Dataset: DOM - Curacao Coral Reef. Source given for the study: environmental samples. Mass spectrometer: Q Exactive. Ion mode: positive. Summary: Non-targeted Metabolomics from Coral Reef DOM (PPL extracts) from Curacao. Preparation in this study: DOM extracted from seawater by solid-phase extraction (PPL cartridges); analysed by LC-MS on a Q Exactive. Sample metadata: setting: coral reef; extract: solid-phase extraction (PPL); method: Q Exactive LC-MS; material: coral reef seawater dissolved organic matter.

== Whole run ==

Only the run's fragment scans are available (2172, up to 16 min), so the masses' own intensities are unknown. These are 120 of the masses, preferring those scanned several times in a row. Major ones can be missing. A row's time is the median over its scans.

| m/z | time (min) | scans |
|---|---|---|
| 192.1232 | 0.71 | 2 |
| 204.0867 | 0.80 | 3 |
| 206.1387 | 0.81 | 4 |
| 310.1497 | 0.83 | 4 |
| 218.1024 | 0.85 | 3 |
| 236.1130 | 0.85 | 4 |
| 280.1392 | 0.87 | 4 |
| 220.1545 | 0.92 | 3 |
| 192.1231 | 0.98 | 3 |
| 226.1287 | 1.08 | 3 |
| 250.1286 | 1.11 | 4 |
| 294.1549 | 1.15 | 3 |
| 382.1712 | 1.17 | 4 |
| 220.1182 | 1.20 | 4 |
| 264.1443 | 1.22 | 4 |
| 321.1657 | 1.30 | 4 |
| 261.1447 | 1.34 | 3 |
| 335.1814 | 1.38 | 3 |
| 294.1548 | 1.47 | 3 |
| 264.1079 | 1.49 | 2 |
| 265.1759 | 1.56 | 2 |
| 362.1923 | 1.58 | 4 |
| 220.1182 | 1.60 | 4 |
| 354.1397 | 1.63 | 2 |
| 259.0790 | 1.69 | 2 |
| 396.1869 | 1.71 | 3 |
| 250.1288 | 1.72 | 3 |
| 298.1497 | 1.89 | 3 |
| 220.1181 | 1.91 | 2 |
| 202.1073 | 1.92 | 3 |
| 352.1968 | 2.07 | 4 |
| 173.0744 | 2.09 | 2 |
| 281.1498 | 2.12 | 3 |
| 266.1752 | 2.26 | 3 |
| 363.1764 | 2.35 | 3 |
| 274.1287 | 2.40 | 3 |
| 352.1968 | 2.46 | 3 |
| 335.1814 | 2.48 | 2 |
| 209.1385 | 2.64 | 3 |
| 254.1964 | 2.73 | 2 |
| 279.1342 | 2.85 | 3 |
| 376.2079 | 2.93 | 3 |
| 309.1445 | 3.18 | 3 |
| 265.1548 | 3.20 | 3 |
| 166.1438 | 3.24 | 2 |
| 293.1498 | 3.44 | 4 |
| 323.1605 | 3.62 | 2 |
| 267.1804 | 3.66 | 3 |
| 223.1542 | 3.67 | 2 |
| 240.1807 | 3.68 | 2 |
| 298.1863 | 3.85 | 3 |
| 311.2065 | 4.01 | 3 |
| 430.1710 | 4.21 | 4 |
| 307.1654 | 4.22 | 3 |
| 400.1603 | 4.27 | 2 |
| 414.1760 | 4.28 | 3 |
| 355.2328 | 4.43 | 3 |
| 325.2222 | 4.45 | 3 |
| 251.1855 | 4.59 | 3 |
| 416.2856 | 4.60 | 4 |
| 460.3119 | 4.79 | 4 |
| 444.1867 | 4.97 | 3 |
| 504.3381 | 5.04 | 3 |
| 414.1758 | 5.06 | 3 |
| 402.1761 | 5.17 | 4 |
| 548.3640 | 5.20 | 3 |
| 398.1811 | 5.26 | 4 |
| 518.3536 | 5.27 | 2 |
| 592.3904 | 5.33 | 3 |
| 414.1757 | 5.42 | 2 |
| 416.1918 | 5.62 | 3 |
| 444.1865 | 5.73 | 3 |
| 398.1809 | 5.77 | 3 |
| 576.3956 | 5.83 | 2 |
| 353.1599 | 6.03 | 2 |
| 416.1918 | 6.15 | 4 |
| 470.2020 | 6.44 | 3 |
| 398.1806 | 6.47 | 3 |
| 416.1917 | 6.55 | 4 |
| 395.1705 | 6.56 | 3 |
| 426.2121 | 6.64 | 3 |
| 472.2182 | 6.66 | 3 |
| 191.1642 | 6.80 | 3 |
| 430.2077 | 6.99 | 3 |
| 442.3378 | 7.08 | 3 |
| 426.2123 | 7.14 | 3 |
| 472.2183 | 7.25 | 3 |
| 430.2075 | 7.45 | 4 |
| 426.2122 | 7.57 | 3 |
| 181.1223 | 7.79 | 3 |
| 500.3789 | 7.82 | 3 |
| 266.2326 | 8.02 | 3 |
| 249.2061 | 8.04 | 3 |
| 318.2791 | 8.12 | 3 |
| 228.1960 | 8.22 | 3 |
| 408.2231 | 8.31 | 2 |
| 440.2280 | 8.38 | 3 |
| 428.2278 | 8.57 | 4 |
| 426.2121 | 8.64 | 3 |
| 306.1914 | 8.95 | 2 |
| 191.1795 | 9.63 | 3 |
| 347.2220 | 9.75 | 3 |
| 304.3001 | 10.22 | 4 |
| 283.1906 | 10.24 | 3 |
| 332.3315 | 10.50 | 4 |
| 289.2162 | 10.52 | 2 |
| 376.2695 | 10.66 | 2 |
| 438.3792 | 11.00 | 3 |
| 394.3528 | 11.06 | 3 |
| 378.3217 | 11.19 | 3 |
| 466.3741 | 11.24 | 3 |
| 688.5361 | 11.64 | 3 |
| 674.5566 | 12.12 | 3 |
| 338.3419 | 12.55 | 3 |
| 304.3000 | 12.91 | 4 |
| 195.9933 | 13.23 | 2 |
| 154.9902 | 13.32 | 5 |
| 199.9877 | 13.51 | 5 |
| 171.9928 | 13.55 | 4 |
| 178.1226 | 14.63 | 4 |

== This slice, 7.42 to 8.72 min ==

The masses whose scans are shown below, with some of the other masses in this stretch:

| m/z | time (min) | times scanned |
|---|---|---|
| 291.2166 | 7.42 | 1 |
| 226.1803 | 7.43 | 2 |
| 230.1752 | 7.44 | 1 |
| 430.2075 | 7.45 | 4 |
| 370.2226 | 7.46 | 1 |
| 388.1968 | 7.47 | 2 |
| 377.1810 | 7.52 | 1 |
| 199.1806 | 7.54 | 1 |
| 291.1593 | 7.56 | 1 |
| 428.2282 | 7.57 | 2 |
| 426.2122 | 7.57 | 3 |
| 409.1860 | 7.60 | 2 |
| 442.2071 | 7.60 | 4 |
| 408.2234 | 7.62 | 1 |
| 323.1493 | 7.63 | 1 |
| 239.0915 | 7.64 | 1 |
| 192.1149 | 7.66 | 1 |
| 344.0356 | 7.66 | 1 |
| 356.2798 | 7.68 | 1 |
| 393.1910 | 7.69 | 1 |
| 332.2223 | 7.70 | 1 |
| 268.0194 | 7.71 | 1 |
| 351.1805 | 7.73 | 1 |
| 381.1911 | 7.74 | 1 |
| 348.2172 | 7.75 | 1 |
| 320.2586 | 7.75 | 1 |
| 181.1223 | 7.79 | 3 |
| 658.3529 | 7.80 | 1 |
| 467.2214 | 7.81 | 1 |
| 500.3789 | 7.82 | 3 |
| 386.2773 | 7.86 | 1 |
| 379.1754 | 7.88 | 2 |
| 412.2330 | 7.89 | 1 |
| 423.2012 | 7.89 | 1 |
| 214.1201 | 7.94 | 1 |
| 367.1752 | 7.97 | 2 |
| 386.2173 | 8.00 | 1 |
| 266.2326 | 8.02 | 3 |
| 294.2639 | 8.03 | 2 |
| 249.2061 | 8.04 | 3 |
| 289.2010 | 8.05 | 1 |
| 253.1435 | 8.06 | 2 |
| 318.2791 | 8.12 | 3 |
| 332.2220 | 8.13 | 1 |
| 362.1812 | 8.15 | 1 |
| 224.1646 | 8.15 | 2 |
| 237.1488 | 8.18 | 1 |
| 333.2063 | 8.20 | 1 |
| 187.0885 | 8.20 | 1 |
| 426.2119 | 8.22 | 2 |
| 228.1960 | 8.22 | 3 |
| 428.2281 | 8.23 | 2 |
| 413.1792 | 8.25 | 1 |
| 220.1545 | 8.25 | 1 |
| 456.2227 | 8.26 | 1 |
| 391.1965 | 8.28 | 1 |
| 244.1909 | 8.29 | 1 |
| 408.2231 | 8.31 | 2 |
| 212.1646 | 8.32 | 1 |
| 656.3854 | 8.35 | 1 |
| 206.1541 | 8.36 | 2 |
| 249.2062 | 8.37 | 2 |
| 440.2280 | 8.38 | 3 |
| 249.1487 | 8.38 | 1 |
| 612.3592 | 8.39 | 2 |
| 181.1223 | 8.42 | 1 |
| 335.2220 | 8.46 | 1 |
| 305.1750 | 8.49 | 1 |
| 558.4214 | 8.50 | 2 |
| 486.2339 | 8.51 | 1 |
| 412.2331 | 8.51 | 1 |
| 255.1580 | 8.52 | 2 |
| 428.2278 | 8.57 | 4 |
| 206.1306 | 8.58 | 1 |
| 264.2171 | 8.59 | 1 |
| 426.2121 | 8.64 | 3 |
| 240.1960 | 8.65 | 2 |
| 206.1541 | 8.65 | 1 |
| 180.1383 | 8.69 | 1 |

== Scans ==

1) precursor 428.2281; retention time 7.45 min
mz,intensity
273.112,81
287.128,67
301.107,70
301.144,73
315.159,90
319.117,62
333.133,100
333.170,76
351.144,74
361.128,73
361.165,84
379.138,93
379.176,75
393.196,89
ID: Likely formula C21H30O8 ([M+NH4]+, ion C21H34NO8+).
Fragment ions: 301.144 C18H21O4+; 315.159 C19H23O4+; 333.133 C18H21O6+; 333.170 C19H25O5+; 351.144 C18H23O7+; 361.165 C20H25O6+

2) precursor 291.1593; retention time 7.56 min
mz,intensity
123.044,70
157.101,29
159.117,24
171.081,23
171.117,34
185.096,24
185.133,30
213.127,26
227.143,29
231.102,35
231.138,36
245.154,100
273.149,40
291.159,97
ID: Ion formula C17H23O4+; adduct and structure open.
Fragment ions: 123.044 C7H7O2+; 157.101 C12H13+; 159.117 C12H15+; 171.081 C12H11O+; 171.117 C13H15+; 185.096 C13H13O+; 185.133 C14H17+; 213.127 C15H17O+; 227.143 C16H19O+; 231.102 C14H15O3+; 231.138 C15H19O2+; 245.154 C16H21O2+; 273.149 C17H21O3+; 291.159 C17H23O4+ (precursor)

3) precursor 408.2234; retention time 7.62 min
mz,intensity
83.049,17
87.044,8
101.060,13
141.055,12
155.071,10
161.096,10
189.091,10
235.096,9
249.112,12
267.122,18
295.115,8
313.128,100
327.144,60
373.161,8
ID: Likely formula C18H30O9 ([M+NH4]+, ion C18H34NO9+). Class: Carboxylic acids and derivatives. This scan alone may not settle the call.
Fragment ions: 83.049 C5H7O+; 87.044 C4H7O2+; 101.060 C5H9O2+; 141.055 C7H9O3+; 155.071 C8H11O3+; 161.096 C11H13O+; 189.091 C12H13O2+; 313.128 C15H21O7+; 327.144 C16H23O7+

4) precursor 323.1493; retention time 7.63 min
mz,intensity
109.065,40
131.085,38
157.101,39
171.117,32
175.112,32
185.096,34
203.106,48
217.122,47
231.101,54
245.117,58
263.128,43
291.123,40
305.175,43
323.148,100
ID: Ion formula C17H23O6+; adduct and structure open.
Fragment ions: 109.065 C7H9O+; 131.085 C10H11+; 157.101 C12H13+; 171.117 C13H15+; 175.112 C12H15O+; 185.096 C13H13O+; 203.106 C13H15O2+; 217.122 C14H17O2+; 231.101 C14H15O3+; 245.117 C15H17O3+; 263.128 C15H19O4+; 291.123 C16H19O5+; 323.148 C17H23O6+ (precursor)

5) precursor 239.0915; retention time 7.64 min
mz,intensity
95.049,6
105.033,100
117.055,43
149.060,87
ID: Likely formula C12H14O5 ([M+H]+, ion C12H15O5+). Class: Benzene and substituted derivatives.
Fragment ions: 95.049 C6H7O+; 105.033 C7H5O+; 117.055 C5H9O3+; 149.060 C9H9O2+

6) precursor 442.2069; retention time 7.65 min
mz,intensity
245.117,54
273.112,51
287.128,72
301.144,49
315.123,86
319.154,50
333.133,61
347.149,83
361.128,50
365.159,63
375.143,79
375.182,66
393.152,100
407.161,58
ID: Likely formula C21H28O9 ([M+NH4]+, ion C21H32NO9+).
Fragment ions: 245.117 C15H17O3+; 301.144 C18H21O4+; 315.123 C18H19O5+; 319.154 C18H23O5+; 333.133 C18H21O6+; 347.149 C19H23O6+; 361.128 C19H21O7+; 365.159 C19H25O7+; 375.143 C20H23O7+

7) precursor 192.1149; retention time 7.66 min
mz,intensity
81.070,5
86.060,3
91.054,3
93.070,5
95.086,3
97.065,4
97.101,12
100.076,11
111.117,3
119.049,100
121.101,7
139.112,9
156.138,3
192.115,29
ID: Fragments with one fitting formula: 139.112 C9H15O+, 121.101 C9H13+, 100.076 C5H10NO+, 97.101 C7H13+, 93.070 C7H9+. No formula scored well. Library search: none.

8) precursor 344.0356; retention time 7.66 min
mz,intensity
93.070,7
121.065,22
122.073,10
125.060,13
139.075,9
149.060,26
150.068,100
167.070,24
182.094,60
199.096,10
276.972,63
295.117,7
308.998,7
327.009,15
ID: Mass differences fit NH3 to 327.009. Fragments with one fitting formula: 139.075 C8H11O2+, 125.060 C7H9O2+, 121.065 C8H9O+, 93.070 C7H9+. Candidate ion formulas, none certain: C14H15ClNO5S+ 0.39. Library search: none.

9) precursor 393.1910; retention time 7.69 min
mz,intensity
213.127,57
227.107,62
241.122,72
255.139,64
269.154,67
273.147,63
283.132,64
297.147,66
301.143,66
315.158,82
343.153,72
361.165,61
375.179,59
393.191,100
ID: Ion formula C21H29O7+; adduct and structure open.
Fragment ions: 213.127 C15H17O+; 227.107 C15H15O2+; 241.122 C16H17O2+; 255.139 C17H19O2+; 269.154 C18H21O2+; 273.147 C17H21O3+; 283.132 C18H19O3+; 301.143 C18H21O4+; 315.158 C19H23O4+; 343.153 C20H23O5+; 361.165 C20H25O6+; 375.179 C21H27O6+; 393.191 C21H29O7+ (precursor)

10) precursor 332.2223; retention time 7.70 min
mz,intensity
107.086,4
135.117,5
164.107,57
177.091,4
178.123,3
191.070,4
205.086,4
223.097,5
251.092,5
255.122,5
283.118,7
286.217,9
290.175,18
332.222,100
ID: Ion formula C20H30NO3+; adduct and structure open.
Fragment ions: 107.086 C8H11+; 135.117 C10H15+; 164.107 C10H14NO+; 177.091 C11H13O2+; 178.123 C11H16NO+; 191.070 C11H11O3+; 205.086 C12H13O3+; 286.217 C19H28NO+; 290.175 C17H24NO3+; 332.222 C20H30NO3+ (precursor)

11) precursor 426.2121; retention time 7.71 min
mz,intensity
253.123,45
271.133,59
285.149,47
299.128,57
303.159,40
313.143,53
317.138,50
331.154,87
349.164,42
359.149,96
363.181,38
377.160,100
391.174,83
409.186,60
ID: Likely formula C21H28O8 ([M+NH4]+, ion C21H32NO8+).
Fragment ions: 285.149 C18H21O3+; 299.128 C18H19O4+; 303.159 C18H23O4+; 313.143 C19H21O4+; 317.138 C18H21O5+; 331.154 C19H23O5+; 349.164 C19H25O6+; 359.149 C20H23O6+; 363.181 C20H27O6+; 377.160 C20H25O7+; 391.174 C21H27O7+; 409.186 C21H29O8+

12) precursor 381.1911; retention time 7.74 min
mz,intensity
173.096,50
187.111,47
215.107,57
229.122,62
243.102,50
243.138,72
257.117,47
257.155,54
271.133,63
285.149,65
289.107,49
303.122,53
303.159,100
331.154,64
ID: Likely formula C20H28O7 ([M+H]+, ion C20H29O7+).
Fragment ions: 173.096 C12H13O+; 187.111 C13H15O+; 215.107 C14H15O2+; 229.122 C15H17O2+; 243.138 C16H19O2+; 271.133 C17H19O3+; 285.149 C18H21O3+; 303.122 C17H19O5+; 303.159 C18H23O4+; 331.154 C19H23O5+

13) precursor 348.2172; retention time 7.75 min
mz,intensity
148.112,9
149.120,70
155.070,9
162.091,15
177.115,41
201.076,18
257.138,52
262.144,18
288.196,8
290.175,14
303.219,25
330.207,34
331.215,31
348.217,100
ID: Ion formula C20H30NO4+; adduct and structure open.
Fragment ions: 148.112 C10H14N+; 149.120 C10H15N+•; 155.070 C8H11O3+; 162.091 C10H12NO+; 262.144 C15H20NO3+; 288.196 C18H26NO2+; 290.175 C17H24NO3+; 303.219 C19H29NO2+•; 330.207 C20H28NO3+; 331.215 C20H29NO3+•; 348.217 C20H30NO4+ (precursor)

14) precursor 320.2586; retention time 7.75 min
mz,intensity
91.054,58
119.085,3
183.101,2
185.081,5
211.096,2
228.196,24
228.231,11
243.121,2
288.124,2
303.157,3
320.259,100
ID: Ion formula C20H34NO2+; adduct and structure open.
Fragment ions: 91.054 C7H7+; 119.085 C9H11+; 228.196 C13H26NO2+; 228.231 C14H30NO+; 320.259 C20H34NO2+ (precursor)
Possible structures for C20H34NO2 [M]+ (probability): C[N+](C)(CCCCCCCCCCC(=O)O)Cc1ccccc1 (in silico) (0.20); something else (0.80)

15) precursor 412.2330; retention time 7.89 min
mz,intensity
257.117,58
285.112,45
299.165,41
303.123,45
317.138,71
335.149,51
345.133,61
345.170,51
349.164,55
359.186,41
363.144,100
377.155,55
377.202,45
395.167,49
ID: Likely formula C21H30O7 ([M+NH4]+, ion C21H34NO7+).

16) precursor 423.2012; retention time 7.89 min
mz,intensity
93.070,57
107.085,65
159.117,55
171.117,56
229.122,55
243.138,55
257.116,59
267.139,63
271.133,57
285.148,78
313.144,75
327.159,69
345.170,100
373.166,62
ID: Likely formula C22H30O8 ([M+H]+, ion C22H31O8+). This scan alone may not settle the call.
Fragment ions: 93.070 C7H9+; 107.085 C8H11+; 159.117 C12H15+; 171.117 C13H15+; 229.122 C15H17O2+; 243.138 C16H19O2+; 271.133 C17H19O3+; 285.148 C18H21O3+; 313.144 C19H21O4+; 327.159 C20H23O4+; 345.170 C20H25O5+

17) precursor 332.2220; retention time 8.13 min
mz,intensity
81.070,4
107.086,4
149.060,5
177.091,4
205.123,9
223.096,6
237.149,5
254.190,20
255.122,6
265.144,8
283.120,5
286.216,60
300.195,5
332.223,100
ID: Ion formula C20H30NO3+; adduct and structure open.
Fragment ions: 81.070 C6H9+; 107.086 C8H11+; 149.060 C9H9O2+; 177.091 C11H13O2+; 205.123 C13H17O2+; 237.149 C14H21O3+; 254.190 C18H24N+; 286.216 C19H28NO+; 300.195 C19H26NO2+; 332.223 C20H30NO3+ (precursor)

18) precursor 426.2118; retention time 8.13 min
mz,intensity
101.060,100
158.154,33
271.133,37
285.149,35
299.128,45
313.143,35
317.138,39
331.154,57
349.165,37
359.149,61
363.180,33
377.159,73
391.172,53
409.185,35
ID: Ion formula C21H32NO8+; adduct and structure open.
Fragment ions: 101.060 C5H9O2+; 158.154 C9H20NO+; 285.149 C18H21O3+; 299.128 C18H19O4+; 313.143 C19H21O4+; 317.138 C18H21O5+; 331.154 C19H23O5+; 349.165 C19H25O6+; 359.149 C20H23O6+; 363.180 C20H27O6+; 377.159 C20H25O7+; 409.185 C21H29O8+

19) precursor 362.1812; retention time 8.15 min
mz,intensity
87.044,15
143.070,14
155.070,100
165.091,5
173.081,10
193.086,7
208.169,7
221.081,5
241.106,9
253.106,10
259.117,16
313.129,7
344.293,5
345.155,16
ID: Likely formula C16H24O8 ([M+NH4]+, ion C16H28NO8+).
Fragment ions: 87.044 C4H7O2+; 143.070 C7H11O3+; 155.070 C8H11O3+; 165.091 C10H13O2+; 173.081 C8H13O4+; 193.086 C11H13O3+; 208.169 C13H22NO+; 253.106 C13H17O5+; 259.117 C12H19O6+; 313.129 C15H21O7+; 345.155 C16H25O8+
Possible structures for C16H24O8 [M+NH4]+ (probability): CC1CC(=O)OC(C)CC(=O)OC(C)CC(=O)OC(C)CC(=O)O1 (0.53); something else (0.47)

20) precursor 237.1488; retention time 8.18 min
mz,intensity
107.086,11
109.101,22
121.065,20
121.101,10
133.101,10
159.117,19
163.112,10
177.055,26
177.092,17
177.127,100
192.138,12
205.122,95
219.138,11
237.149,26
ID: Level 3: related to the [M+H]+ ion of Methyl jasmonate, CCC=CCC1C(=O)CCC1CC(=O)OC, with +C (+12.0000 Da). Ion C14H21O3+, neutral C14H20O3. The link is tentative.
Fragment ions: 107.086 C8H11+; 109.101 C8H13+; 121.065 C8H9O+; 121.101 C9H13+; 133.101 C10H13+; 159.117 C12H15+; 163.112 C11H15O+; 177.092 C11H13O2+; 177.127 C12H17O+; 205.122 C13H17O2+; 219.138 C14H19O2+; 237.149 C14H21O3+ (precursor)

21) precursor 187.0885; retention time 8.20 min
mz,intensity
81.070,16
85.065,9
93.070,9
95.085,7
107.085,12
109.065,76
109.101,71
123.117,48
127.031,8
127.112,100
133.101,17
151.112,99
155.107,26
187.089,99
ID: Ion formula C10H16ClO+; adduct and structure open.
Fragment ions: 81.070 C6H9+; 85.065 C5H9O+; 93.070 C7H9+; 95.085 C7H11+; 107.085 C8H11+; 109.065 C7H9O+; 109.101 C8H13+; 123.117 C9H15+; 127.031 C7H8Cl+; 127.112 C8H15O+; 133.101 C10H13+; 151.112 C10H15O+; 187.089 C10H16ClO+ (precursor)

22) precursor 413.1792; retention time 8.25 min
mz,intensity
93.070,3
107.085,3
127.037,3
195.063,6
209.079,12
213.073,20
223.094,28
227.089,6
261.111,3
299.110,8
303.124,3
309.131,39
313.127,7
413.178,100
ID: Likely formula C18H30O9 ([M+Na]+, ion C18H30NaO9+).
Fragment ions: 93.070 C7H9+; 107.085 C8H11+; 127.037 C4H8NaO3+; 195.063 C8H12NaO4+; 209.079 C9H14NaO4+; 213.073 C8H14NaO5+; 223.094 C10H16NaO4+; 227.089 C9H16NaO5+; 261.111 C15H17O4+; 299.110 C12H20NaO7+; 309.131 C14H22NaO6+; 313.127 C13H22NaO7+; 413.178 C18H30NaO9+ (precursor)

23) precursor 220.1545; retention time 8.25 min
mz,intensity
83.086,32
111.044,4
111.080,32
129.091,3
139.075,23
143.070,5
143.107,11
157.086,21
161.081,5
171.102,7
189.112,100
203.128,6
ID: Likely formula C10H18O4 ([M+NH4]+, ion C10H22NO4+). Class: Fatty Acyls.
Fragment ions: 83.086 C6H11+; 111.080 C7H11O+; 139.075 C8H11O2+; 143.070 C7H11O3+; 143.107 C8H15O2+; 157.086 C8H13O3+; 161.081 C7H13O4+; 171.102 C9H15O3+; 189.112 C9H17O4+; 203.128 C10H19O4+
Possible structures for C10H18O4 [M+NH4]+ (probability): Dimethyl suberate, COC(=O)CCCCCCC(=O)OC (0.43); COC(=O)CCCCCCCC(=O)O (0.04); Sebacic acid, O=C(O)CCCCCCCCC(=O)O (0.03); something else (0.50)

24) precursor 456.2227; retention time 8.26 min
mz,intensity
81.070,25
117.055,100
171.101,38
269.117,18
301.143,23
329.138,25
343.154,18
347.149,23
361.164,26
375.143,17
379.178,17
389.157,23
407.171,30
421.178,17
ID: Likely formula C22H30O9 ([M+NH4]+, ion C22H34NO9+).
Fragment ions: 81.070 C6H9+; 117.055 C5H9O3+; 171.101 C9H15O3+; 329.138 C19H21O5+; 343.154 C20H23O5+; 347.149 C19H23O6+; 361.164 C20H25O6+; 375.143 C20H23O7+; 407.171 C21H27O8+

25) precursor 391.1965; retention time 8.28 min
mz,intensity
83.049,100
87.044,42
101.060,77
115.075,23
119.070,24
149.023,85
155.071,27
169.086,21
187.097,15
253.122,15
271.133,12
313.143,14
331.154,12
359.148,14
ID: Comes out with scan 22, and the two masses fit one molecule, C18H30O9, as [M+Na]+ there and [M+H]+ here. The ion is then C18H31O9+.
Fragment ions: 83.049 C5H7O+; 87.044 C4H7O2+; 101.060 C5H9O2+; 115.075 C6H11O2+; 119.070 C5H11O3+; 149.023 C8H5O3+; 155.071 C8H11O3+; 169.086 C9H13O3+; 187.097 C9H15O4+; 271.133 C17H19O3+

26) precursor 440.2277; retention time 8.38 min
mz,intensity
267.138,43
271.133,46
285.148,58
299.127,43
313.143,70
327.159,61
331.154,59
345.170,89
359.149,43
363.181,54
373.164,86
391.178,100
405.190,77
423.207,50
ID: Likely formula C22H30O8 ([M+NH4]+, ion C22H34NO8+).
Fragment ions: 313.143 C19H21O4+; 327.159 C20H23O4+; 331.154 C19H23O5+; 345.170 C20H25O5+; 359.149 C20H23O6+; 363.181 C20H27O6+; 373.164 C21H25O6+; 405.190 C22H29O7+

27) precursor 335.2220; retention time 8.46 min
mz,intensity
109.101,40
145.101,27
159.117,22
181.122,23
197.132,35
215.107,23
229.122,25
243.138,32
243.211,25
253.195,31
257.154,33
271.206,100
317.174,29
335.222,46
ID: Likely formula C20H30O4 ([M+H]+, ion C20H31O4+).
Fragment ions: 109.101 C8H13+; 145.101 C11H13+; 159.117 C12H15+; 181.122 C11H17O2+; 243.211 C18H27+; 253.195 C19H25+; 257.154 C17H21O2+; 271.206 C19H27O+; 335.222 C20H31O4+ (precursor)
Possible structures for C20H30O4 [M+H]+ (probability): C=CC1(C)CC(O)C2(CCC3C(C)(C(=O)O)CCCC3(C)C2=O)C1 (0.07); CC(C)C1(O)C=C2C(=O)CC3C(C)(C(=O)O)CCCC3(C)C2CC1 (0.03); something else (0.90)

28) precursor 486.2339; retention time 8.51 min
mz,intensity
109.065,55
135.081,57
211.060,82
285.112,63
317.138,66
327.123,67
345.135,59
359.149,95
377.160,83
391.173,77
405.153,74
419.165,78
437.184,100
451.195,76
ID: Likely formula C23H32O10 ([M+NH4]+, ion C23H36NO10+).
Fragment ions: 109.065 C7H9O+; 135.081 C9H11O+; 211.060 C10H11O5+; 359.149 C20H23O6+; 377.160 C20H25O7+; 451.195 C23H31O9+

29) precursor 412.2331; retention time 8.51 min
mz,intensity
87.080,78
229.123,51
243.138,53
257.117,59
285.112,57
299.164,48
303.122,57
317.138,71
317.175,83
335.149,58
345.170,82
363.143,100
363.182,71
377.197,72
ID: Likely formula C21H30O7 ([M+NH4]+, ion C21H34NO7+).
Fragment ions: 87.080 C5H11O+; 299.164 C19H23O3+; 317.138 C18H21O5+; 317.175 C19H25O4+; 335.149 C18H23O6+; 345.170 C20H25O5+; 377.197 C21H29O6+

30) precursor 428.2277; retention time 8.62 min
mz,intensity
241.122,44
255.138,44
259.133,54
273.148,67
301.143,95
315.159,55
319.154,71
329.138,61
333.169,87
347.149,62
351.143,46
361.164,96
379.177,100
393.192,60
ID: Likely formula C21H30O8 ([M+NH4]+, ion C21H34NO8+).
Fragment ions: 301.143 C18H21O4+; 315.159 C19H23O4+; 319.154 C18H23O5+; 329.138 C19H21O5+; 333.169 C19H25O5+; 347.149 C19H23O6+; 351.143 C18H23O7+; 361.164 C20H25O6+

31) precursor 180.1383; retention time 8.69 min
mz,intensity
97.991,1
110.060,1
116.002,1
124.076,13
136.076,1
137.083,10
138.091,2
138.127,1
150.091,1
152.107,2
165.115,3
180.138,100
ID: Ion formula C11H18NO+; adduct and structure open.
Fragment ions: 110.060 C6H8NO+; 124.076 C7H10NO+; 136.076 C8H10NO+; 137.083 C8H11NO+•; 138.091 C8H12NO+; 138.127 C9H16N+; 150.091 C9H12NO+; 152.107 C9H14NO+; 165.115 C10H15NO+•; 180.138 C11H18NO+ (precursor)

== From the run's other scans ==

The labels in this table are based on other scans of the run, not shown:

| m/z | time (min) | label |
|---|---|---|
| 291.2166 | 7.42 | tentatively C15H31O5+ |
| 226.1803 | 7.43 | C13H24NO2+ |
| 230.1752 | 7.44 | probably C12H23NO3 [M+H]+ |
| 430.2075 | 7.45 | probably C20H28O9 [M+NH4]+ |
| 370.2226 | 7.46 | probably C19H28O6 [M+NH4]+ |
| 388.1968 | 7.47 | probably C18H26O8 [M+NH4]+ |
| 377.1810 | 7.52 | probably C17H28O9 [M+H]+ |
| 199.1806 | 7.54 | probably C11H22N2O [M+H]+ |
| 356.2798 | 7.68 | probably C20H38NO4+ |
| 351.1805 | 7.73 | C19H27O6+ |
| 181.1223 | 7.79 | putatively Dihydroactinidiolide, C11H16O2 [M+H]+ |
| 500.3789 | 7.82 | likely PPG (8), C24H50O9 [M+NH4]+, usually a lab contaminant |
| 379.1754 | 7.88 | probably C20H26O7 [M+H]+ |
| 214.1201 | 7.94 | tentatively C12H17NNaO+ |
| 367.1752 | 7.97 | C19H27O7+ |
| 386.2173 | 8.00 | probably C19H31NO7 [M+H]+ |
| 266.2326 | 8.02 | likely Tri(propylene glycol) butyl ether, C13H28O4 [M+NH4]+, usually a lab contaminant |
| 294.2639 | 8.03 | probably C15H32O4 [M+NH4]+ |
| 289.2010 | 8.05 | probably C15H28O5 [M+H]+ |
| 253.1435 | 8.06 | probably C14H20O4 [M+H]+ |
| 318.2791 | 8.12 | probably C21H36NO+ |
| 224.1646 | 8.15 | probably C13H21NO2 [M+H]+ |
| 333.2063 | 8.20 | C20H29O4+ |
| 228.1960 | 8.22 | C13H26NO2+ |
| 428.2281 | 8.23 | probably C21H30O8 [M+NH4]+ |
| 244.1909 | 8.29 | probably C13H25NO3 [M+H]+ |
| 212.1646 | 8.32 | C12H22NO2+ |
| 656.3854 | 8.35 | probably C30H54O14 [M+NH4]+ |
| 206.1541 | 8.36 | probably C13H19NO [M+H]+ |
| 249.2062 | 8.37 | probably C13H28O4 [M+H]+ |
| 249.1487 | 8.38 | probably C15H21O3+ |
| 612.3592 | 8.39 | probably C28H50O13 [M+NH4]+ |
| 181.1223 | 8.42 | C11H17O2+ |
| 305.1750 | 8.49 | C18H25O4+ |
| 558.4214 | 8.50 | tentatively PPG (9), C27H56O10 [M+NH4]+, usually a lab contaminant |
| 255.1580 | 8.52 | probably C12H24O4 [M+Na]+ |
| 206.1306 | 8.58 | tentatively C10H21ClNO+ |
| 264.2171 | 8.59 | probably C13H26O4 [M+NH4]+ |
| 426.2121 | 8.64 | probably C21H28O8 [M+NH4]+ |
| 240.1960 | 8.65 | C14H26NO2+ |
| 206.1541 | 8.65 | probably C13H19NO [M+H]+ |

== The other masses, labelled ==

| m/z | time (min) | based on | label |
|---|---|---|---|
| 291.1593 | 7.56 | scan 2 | C17H23O4+ |
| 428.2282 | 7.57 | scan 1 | probably C21H30O8 [M+NH4]+ |
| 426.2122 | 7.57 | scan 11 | probably C21H28O8 [M+NH4]+ |
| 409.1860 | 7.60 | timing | probably [M+H]+ of the molecule that gives 426.2122 (C21H28O8) |
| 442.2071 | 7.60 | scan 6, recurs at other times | probably C21H28O9 [M+NH4]+ (perhaps background, or a peak's tail) |
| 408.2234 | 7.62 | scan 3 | probably C18H30O9 [M+NH4]+ |
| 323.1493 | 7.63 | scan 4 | C17H23O6+ |
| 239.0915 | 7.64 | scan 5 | probably C12H14O5 [M+H]+ |
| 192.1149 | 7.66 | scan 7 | unknown |
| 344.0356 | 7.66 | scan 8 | unknown |
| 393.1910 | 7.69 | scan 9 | C21H29O7+ |
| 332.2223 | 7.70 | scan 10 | C20H30NO3+ |
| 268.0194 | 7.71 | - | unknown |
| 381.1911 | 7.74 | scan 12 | probably C20H28O7 [M+H]+ |
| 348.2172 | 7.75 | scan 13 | C20H30NO4+ |
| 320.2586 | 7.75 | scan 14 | C20H34NO2+ |
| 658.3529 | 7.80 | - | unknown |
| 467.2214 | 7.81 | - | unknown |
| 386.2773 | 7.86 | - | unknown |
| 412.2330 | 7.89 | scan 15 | probably C21H30O7 [M+NH4]+ |
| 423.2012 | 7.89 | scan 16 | probably C22H30O8 [M+H]+ |
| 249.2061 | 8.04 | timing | probably [M+H]+ of the molecule that gives 266.2326 (likely Tri(propylene glycol) butyl ether), usually a lab contaminant |
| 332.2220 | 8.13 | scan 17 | C20H30NO3+ |
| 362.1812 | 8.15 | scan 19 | probably C16H24O8 [M+NH4]+ |
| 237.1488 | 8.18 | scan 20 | probably C14H20O3 [M+H]+ |
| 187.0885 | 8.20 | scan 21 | C10H16ClO+ |
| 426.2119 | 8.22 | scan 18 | C21H32NO8+ |
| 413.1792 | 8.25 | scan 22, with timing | probably [M+Na]+ of the molecule that gives 391.1965 (C18H30O9) |
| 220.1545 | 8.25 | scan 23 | probably C10H18O4 [M+NH4]+ |
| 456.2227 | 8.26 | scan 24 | probably C22H30O9 [M+NH4]+ |
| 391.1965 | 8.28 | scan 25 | probably C18H30O9 [M+H]+ |
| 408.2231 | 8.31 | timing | probably [M+NH4]+ of the molecule that gives 391.1965 (C18H30O9) |
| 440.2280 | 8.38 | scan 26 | probably C22H30O8 [M+NH4]+ |
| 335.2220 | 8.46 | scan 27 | probably C20H30O4 [M+H]+ |
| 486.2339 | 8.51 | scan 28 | probably C23H32O10 [M+NH4]+ |
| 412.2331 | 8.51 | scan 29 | probably C21H30O7 [M+NH4]+ |
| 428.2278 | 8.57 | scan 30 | probably C21H30O8 [M+NH4]+ |
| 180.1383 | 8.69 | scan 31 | C11H18NO+ |

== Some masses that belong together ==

- At 7.57 min, 2 masses probably come from one molecule, C21H28O8: 426.2122 [M+NH4]+ and 409.1860 [M+H]+.
- At 8.02 min, 2 masses probably come from one molecule, likely Tri(propylene glycol) butyl ether (C13H28O4), usually a lab contaminant: 266.2326 [M+NH4]+ and 249.2061 [M+H]+.
- At 8.28 min, 3 masses probably come from one molecule, C18H30O9: 391.1965 [M+H]+, 413.1792 [M+Na]+ and 408.2231 [M+NH4]+.